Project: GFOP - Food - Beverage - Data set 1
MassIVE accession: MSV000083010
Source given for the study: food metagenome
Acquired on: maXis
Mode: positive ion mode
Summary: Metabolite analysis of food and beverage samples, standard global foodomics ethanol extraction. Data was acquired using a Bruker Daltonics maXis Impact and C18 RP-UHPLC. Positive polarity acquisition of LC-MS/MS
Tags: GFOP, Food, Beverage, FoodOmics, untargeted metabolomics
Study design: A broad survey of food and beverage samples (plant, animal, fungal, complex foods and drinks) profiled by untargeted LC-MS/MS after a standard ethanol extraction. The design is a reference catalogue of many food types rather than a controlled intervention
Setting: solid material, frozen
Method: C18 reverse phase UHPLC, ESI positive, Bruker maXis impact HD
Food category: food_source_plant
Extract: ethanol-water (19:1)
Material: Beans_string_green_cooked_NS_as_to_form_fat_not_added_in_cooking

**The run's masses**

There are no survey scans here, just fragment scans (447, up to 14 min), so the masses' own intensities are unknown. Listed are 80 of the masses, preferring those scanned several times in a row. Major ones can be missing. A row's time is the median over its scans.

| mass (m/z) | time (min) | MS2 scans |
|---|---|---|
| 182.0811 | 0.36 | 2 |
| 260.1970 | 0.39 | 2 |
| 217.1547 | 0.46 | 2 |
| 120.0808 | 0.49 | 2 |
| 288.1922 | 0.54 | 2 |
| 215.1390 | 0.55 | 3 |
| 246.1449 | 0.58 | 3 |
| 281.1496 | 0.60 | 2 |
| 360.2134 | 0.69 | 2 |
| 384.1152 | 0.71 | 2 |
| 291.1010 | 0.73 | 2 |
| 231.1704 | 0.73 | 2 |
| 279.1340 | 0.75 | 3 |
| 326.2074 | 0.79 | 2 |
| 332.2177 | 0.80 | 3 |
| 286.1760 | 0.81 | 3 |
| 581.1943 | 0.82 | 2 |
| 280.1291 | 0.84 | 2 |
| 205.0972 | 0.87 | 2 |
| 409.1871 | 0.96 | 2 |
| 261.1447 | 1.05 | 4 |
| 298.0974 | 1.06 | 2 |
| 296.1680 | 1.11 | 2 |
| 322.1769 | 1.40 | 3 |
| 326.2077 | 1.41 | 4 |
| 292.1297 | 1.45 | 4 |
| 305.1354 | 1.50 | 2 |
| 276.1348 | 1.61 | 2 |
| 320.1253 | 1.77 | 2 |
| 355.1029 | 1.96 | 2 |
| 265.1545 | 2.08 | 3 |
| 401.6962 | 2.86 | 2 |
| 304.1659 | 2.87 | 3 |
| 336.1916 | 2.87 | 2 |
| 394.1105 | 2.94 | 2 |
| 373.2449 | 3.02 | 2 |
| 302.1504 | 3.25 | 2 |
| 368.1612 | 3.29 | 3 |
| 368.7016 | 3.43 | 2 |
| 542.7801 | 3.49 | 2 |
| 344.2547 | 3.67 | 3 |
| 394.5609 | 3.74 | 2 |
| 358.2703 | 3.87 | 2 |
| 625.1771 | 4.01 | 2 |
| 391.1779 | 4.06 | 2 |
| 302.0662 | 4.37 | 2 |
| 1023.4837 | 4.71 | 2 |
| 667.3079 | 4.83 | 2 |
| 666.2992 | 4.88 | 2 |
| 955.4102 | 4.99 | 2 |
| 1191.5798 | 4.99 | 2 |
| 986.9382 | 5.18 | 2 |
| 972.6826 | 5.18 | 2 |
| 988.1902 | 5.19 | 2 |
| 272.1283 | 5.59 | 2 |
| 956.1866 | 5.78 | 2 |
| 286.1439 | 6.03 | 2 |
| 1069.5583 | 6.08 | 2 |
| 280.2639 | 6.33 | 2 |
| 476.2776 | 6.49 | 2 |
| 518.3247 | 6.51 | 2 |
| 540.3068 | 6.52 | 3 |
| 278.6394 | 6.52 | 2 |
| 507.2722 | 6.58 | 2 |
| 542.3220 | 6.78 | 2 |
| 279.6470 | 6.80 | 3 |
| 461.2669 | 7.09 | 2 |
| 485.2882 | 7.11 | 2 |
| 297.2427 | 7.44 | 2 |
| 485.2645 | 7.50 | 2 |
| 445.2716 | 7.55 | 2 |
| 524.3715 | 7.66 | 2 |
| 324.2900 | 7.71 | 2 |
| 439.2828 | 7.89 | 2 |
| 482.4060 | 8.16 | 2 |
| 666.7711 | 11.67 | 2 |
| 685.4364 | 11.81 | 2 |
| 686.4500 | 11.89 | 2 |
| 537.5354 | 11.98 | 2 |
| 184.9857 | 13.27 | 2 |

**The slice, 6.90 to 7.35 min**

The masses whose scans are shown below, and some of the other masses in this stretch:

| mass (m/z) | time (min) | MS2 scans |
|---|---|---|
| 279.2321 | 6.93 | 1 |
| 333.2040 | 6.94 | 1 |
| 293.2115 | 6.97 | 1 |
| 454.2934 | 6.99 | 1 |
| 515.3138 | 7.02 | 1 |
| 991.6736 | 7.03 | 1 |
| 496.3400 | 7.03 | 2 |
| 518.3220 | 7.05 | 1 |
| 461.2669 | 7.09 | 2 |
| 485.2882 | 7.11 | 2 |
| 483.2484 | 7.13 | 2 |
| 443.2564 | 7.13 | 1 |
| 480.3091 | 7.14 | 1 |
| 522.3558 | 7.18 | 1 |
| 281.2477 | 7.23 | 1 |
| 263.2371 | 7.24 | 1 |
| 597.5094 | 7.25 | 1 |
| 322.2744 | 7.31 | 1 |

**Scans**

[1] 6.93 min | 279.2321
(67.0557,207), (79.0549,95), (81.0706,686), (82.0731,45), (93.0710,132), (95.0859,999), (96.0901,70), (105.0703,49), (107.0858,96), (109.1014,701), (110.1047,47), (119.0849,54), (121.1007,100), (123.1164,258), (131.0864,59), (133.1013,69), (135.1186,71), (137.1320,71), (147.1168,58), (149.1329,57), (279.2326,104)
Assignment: Probably FA 18:3, C18H30O2, as [M+H]+. Confidence 0.82.
Peak assignments: 79.0549 = C6H7+; 81.0706 = C6H9+; 95.0859 = C7H11+; 105.0703 = C8H9+; 107.0858 = C8H11+; 109.1014 = C8H13+; 119.0849 = C9H11+; 121.1007 = C9H13+; 123.1164 = C9H15+; 131.0864 = C10H11+; 133.1013 = C10H13+; 137.1320 = C10H17+; 147.1168 = C11H15+; 149.1329 = C11H17+; 279.2326 = C18H31O2+ (precursor)

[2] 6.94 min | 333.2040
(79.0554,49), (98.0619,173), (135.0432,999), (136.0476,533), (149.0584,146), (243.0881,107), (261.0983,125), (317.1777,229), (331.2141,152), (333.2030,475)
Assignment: Ion formula C18H30NaO4+; adduct and structure open. This ion alone may not settle the call.

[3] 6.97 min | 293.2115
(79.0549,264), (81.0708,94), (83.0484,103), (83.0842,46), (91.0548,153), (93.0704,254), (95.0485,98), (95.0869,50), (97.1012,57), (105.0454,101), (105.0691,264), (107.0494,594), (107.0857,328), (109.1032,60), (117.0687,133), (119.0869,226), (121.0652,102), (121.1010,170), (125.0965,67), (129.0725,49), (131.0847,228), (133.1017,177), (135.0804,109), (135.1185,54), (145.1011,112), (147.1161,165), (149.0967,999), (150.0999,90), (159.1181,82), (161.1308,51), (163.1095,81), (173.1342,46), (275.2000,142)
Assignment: C18H29O3+; most likely C18H28O3 as [M+H]+. No structure assigned. Confidence 0.74.
Peak assignments: 79.0549 = C6H7+; 81.0708 = C6H9+; 83.0484 = C5H7O+; 91.0548 = C7H7+; 93.0704 = C7H9+; 95.0485 = C6H7O+; 97.1012 = C7H13+; 105.0691 = C8H9+; 107.0494 = C7H7O+; 107.0857 = C8H11+; 121.0652 = C8H9O+; 121.1010 = C9H13+; 125.0965 = C8H13O+; 131.0847 = C10H11+; 133.1017 = C10H13+; 135.0804 = C9H11O+; 145.1011 = C11H13+; 147.1161 = C11H15+; 149.0967 = C10H13O+; 275.2000 = C18H27O2+

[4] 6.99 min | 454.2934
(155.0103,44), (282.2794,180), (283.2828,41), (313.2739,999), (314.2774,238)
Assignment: Lipid: LPE 16:0 (C21H44NO7P, [M+H]+). Branching and the place of the chain on the backbone are not determined.
Peak assignments: 155.0103 = C3H8O5P+; 282.2794 = C18H36NO+; 313.2739 = C19H37O3+

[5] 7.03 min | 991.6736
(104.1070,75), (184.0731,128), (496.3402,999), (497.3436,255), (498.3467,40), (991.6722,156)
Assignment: Ion formula C48H101N2O14P2+; adduct and structure open. Confidence 0.98. Class: Glycerophospholipids.
Peak assignments: 104.1070 = C5H14NO+; 184.0731 = C5H15NO4P+; 496.3402 = C24H51NO7P+; 991.6722 = C48H101N2O14P2+ (precursor)

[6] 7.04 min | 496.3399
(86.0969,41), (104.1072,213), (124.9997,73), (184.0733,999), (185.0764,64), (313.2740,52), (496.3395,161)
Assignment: Fragments are those of a lysophosphatidylcholine. Mass fits LPC 16:0, C24H50NO7P, as [M+H]+.
Peak assignments: 86.0969 = C5H12N+; 104.1072 = C5H14NO+; 124.9997 = C2H6O4P+; 184.0733 = C5H15NO4P+; 313.2740 = C19H37O3+; 496.3395 = C24H51NO7P+ (precursor)

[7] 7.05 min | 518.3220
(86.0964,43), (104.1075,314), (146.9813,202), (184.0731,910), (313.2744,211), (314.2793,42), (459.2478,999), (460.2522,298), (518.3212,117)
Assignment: Appears at about the same time as scan 6, and the two masses fit one molecule, C24H50NO7P, as [M+H]+ there and [M+Na]+ here. So this ion is probably C24H50NNaO7P+.
Peak assignments: 86.0964 = C5H12N+; 104.1075 = C5H14NO+; 146.9813 = C2H5NaO4P+; 313.2744 = C19H37O3+; 459.2478 = C21H41NaO7P+; 518.3212 = C24H50NNaO7P+ (precursor)

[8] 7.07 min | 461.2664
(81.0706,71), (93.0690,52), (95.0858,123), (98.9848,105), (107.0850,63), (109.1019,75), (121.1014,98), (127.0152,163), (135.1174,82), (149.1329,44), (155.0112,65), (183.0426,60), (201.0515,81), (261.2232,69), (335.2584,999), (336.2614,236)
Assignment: C23H42O7P+; most likely C23H41O7P as [M+H]+. No structure assigned. Confidence 0.99. Class: Glycerophospholipids.
Peak assignments: 81.0706 = C6H9+; 93.0690 = C7H9+; 95.0858 = C7H11+; 98.9848 = H4O4P+; 107.0850 = C8H11+; 109.1019 = C8H13+; 121.1014 = C9H13+; 127.0152 = C2H8O4P+; 135.1174 = C10H15+; 149.1329 = C11H17+; 155.0112 = C3H8O5P+; 183.0426 = C5H12O5P+; 201.0515 = C5H14O6P+; 335.2584 = C21H35O3+
Structure candidates for C23H41O7P [M+H]+, most likely first: CCC=CCC=CCC=CCCCCCCCC(=O)OCC(O)COP(=O)(O)OCC 0.44; CCC=CCC=CCC=CCCCCCCCC(=O)OC(CO)COP(=O)(O)OCC (in silico) 0.04; not listed 0.52

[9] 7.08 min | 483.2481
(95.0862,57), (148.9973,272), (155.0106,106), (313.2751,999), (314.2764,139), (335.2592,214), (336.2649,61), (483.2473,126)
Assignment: Appears at about the same time as scan 8, and the two masses fit one molecule, C23H41O7P, as [M+H]+ there and [M+Na]+ here. The ion is then C23H41NaO7P+.
Peak assignments: 95.0862 = C7H11+; 148.9973 = C2H7NaO4P+; 313.2751 = C19H37O3+; 335.2592 = C21H35O3+; 483.2473 = C23H41NaO7P+ (precursor)
Structure candidates for C23H41O7P [M+Na]+, most likely first: CCC=CCC=CCC=CCCCCCCCC(=O)OCC(O)COP(=O)(O)OCC 0.49; not listed 0.51

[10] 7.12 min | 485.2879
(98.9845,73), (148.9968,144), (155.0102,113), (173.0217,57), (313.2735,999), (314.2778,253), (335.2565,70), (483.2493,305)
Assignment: Probably LPG 16:0, C22H45O9P, as [M+H]+. Confidence 0.76.
Peak assignments: 98.9845 = H4O4P+; 155.0102 = C3H8O5P+; 173.0217 = C3H10O6P+; 313.2735 = C19H37O3+

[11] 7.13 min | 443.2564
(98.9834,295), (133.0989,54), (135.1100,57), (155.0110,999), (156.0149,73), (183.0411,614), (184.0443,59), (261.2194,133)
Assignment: Appears at about the same time as scan 8, and together they fit one molecule, C23H41O7P, as [M+H]+ there and [M+H-H2O]+ here. So this ion is probably C23H40O6P+.
Peak assignments: 98.9834 = H4O4P+; 155.0110 = C3H8O5P+; 183.0411 = C5H12O5P+

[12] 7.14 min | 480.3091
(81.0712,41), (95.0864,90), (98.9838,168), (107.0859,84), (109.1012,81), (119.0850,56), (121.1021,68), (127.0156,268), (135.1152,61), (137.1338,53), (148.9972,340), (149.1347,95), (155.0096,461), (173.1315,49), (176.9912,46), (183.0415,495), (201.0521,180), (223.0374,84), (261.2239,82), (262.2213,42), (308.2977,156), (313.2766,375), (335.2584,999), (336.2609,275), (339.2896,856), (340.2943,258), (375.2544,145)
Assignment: lysophosphatidylethanolamine; LPE 18:1; C23H46NO7P; [M+H]+. The chain is known only by its carbons and double bonds.
Peak assignments: 95.0864 = C7H11+; 98.9838 = H4O4P+; 107.0859 = C8H11+; 109.1012 = C8H13+; 119.0850 = C9H11+; 121.1021 = C9H13+; 127.0156 = C2H8O4P+; 183.0415 = C5H12O5P+; 201.0521 = C5H14O6P+; 223.0374 = C7H12O6P+; 313.2766 = C22H35N+•; 335.2584 = C21H35O3+; 339.2896 = C21H39O3+; 375.2544 = C23H35O4+

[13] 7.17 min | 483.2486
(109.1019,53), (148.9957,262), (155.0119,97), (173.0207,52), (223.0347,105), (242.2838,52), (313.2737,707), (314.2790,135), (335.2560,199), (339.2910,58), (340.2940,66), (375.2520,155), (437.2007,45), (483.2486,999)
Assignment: Elutes with scan 8, and the two masses fit one molecule, C23H41O7P, as [M+H]+ there and [M+Na]+ here. The ion is then C23H41NaO7P+.
Peak assignments: 109.1019 = C8H13+; 223.0347 = C5H13NaO6P+; 313.2737 = C19H37O3+; 335.2560 = C19H36NaO3+; 375.2520 = C21H36NaO4+; 483.2486 = C23H41NaO7P+ (precursor)
Structure candidates for C23H41O7P [M+Na]+, most likely first: CCC=CCC=CCC=CCCCCCCCC(=O)OCC(O)COP(=O)(O)OCC 0.49; not listed 0.51

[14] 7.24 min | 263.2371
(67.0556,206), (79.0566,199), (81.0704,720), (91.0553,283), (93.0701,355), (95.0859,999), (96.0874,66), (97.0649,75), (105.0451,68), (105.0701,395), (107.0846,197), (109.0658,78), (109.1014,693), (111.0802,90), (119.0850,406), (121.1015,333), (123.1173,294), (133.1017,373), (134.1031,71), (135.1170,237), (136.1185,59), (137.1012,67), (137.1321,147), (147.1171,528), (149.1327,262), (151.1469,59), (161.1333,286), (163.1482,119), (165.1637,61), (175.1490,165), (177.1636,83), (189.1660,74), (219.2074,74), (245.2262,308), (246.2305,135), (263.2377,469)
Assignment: Ion formula C18H31O+; adduct and structure open. Confidence 1.00.
Peak assignments: 81.0704 = C6H9+; 93.0701 = C7H9+; 95.0859 = C7H11+; 97.0649 = C6H9O+; 105.0701 = C8H9+; 109.0658 = C7H9O+; 109.1014 = C8H13+; 111.0802 = C7H11O+; 119.0850 = C9H11+; 121.1015 = C9H13+; 123.1173 = C9H15+; 133.1017 = C10H13+; 135.1170 = C10H15+; 137.1321 = C10H17+; 147.1171 = C11H15+; 149.1327 = C11H17+; 161.1333 = C12H17+; 163.1482 = C12H19+; 165.1637 = C12H21+; 175.1490 = C13H19+; 177.1636 = C13H21+; 245.2262 = C18H29+; 263.2377 = C18H31O+ (precursor)

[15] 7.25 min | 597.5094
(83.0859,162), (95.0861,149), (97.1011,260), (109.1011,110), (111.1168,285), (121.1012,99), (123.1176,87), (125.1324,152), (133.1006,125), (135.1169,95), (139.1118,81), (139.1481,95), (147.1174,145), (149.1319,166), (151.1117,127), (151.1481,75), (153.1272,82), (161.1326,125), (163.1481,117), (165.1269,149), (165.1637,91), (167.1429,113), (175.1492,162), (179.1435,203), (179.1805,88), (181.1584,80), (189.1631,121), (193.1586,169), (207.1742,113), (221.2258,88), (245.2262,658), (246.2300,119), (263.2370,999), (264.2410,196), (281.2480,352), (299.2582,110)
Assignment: Ion formula C36H69O6+; adduct and structure open. Confidence 0.99. Class: Fatty Acyls.
Peak assignments: 83.0859 = C6H11+; 95.0861 = C7H11+; 97.1011 = C7H13+; 109.1011 = C8H13+; 111.1168 = C8H15+; 121.1012 = C9H13+; 123.1176 = C9H15+; 125.1324 = C9H17+; 133.1006 = C10H13+; 135.1169 = C10H15+; 139.1118 = C9H15O+; 139.1481 = C10H19+; 147.1174 = C11H15+; 149.1319 = C11H17+; 151.1117 = C10H15O+; 151.1481 = C11H19+; 153.1272 = C10H17O+; 161.1326 = C12H17+; 163.1481 = C12H19+; 165.1269 = C11H17O+; 165.1637 = C12H21+; 167.1429 = C11H19O+; 175.1492 = C13H19+; 179.1435 = C12H19O+; 179.1805 = C13H23+; 181.1584 = C12H21O+; 189.1631 = C14H21+; 193.1586 = C13H21O+; 207.1742 = C14H23O+; 221.2258 = C16H29+; 245.2262 = C18H29+; 263.2370 = C18H31O+; 281.2480 = C18H33O2+; 299.2582 = C18H35O3+

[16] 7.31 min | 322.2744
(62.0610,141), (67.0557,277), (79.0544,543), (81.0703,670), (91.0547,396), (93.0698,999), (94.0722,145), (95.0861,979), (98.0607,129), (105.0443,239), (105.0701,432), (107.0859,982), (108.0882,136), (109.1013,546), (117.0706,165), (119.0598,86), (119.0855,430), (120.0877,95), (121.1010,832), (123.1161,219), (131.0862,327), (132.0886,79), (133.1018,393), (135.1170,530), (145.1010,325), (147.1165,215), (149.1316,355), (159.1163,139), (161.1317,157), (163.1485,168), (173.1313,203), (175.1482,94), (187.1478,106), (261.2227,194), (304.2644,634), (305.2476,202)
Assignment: C20H36NO2+; most likely C20H35NO2 as [M+H]+. No structure assigned. Confidence 0.95.
Peak assignments: 62.0610 = C2H8NO+; 79.0544 = C6H7+; 81.0703 = C6H9+; 91.0547 = C7H7+; 93.0698 = C7H9+; 95.0861 = C7H11+; 98.0607 = C5H8NO+; 105.0701 = C8H9+; 107.0859 = C8H11+; 109.1013 = C8H13+; 117.0706 = C9H9+; 119.0855 = C9H11+; 121.1010 = C9H13+; 123.1161 = C9H15+; 131.0862 = C10H11+; 133.1018 = C10H13+; 135.1170 = C10H15+; 145.1010 = C11H13+; 147.1165 = C11H15+; 159.1163 = C12H15+; 163.1485 = C12H19+; 175.1482 = C13H19+; 304.2644 = C20H34NO+; 305.2476 = C20H33O2+

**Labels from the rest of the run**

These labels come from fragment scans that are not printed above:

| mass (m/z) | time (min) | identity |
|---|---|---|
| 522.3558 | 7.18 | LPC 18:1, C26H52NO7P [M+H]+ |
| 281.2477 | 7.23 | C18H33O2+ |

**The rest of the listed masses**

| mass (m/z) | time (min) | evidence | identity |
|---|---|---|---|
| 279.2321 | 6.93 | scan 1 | likely FA 18:3, C18H30O2 [M+H]+ |
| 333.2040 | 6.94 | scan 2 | probably C18H30NaO4+ |
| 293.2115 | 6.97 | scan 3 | probably C18H28O3 [M+H]+ |
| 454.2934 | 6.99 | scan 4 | LPE 16:0, C21H44NO7P [M+H]+ |
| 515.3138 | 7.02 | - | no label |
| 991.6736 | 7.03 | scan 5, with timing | probably [2M+H]+ of the molecule that gives 496.3400 (LPC 16:0) |
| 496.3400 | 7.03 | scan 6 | LPC 16:0, C24H50NO7P [M+H]+ |
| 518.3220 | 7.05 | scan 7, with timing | probably [M+Na]+ of the molecule that gives 496.3400 (LPC 16:0) |
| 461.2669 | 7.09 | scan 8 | probably C23H41O7P [M+H]+ |
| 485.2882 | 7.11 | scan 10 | likely LPG 16:0, C22H45O9P [M+H]+ |
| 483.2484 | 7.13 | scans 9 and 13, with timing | probably [M+Na]+ of the molecule that gives 461.2669 (C23H41O7P) |
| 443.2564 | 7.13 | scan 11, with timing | probably [M+H-H2O]+ of the molecule that gives 461.2669 (C23H41O7P) |
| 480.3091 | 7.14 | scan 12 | LPE 18:1, C23H46NO7P [M+H]+ |
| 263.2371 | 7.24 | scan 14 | C18H31O+ |
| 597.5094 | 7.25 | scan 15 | C36H69O6+ |
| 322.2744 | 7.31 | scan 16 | probably C20H35NO2 [M+H]+ |

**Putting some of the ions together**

- At 7.03 min, 3 masses probably come from one molecule, LPC 16:0 (C24H50NO7P): 496.3400 [M+H]+, 518.3220 [M+Na]+ and 991.6736 [2M+H]+.
- At 7.09 min, 3 masses probably come from one molecule, C23H41O7P: 461.2669 [M+H]+, 483.2484 [M+Na]+ and 443.2564 [M+H-H2O]+.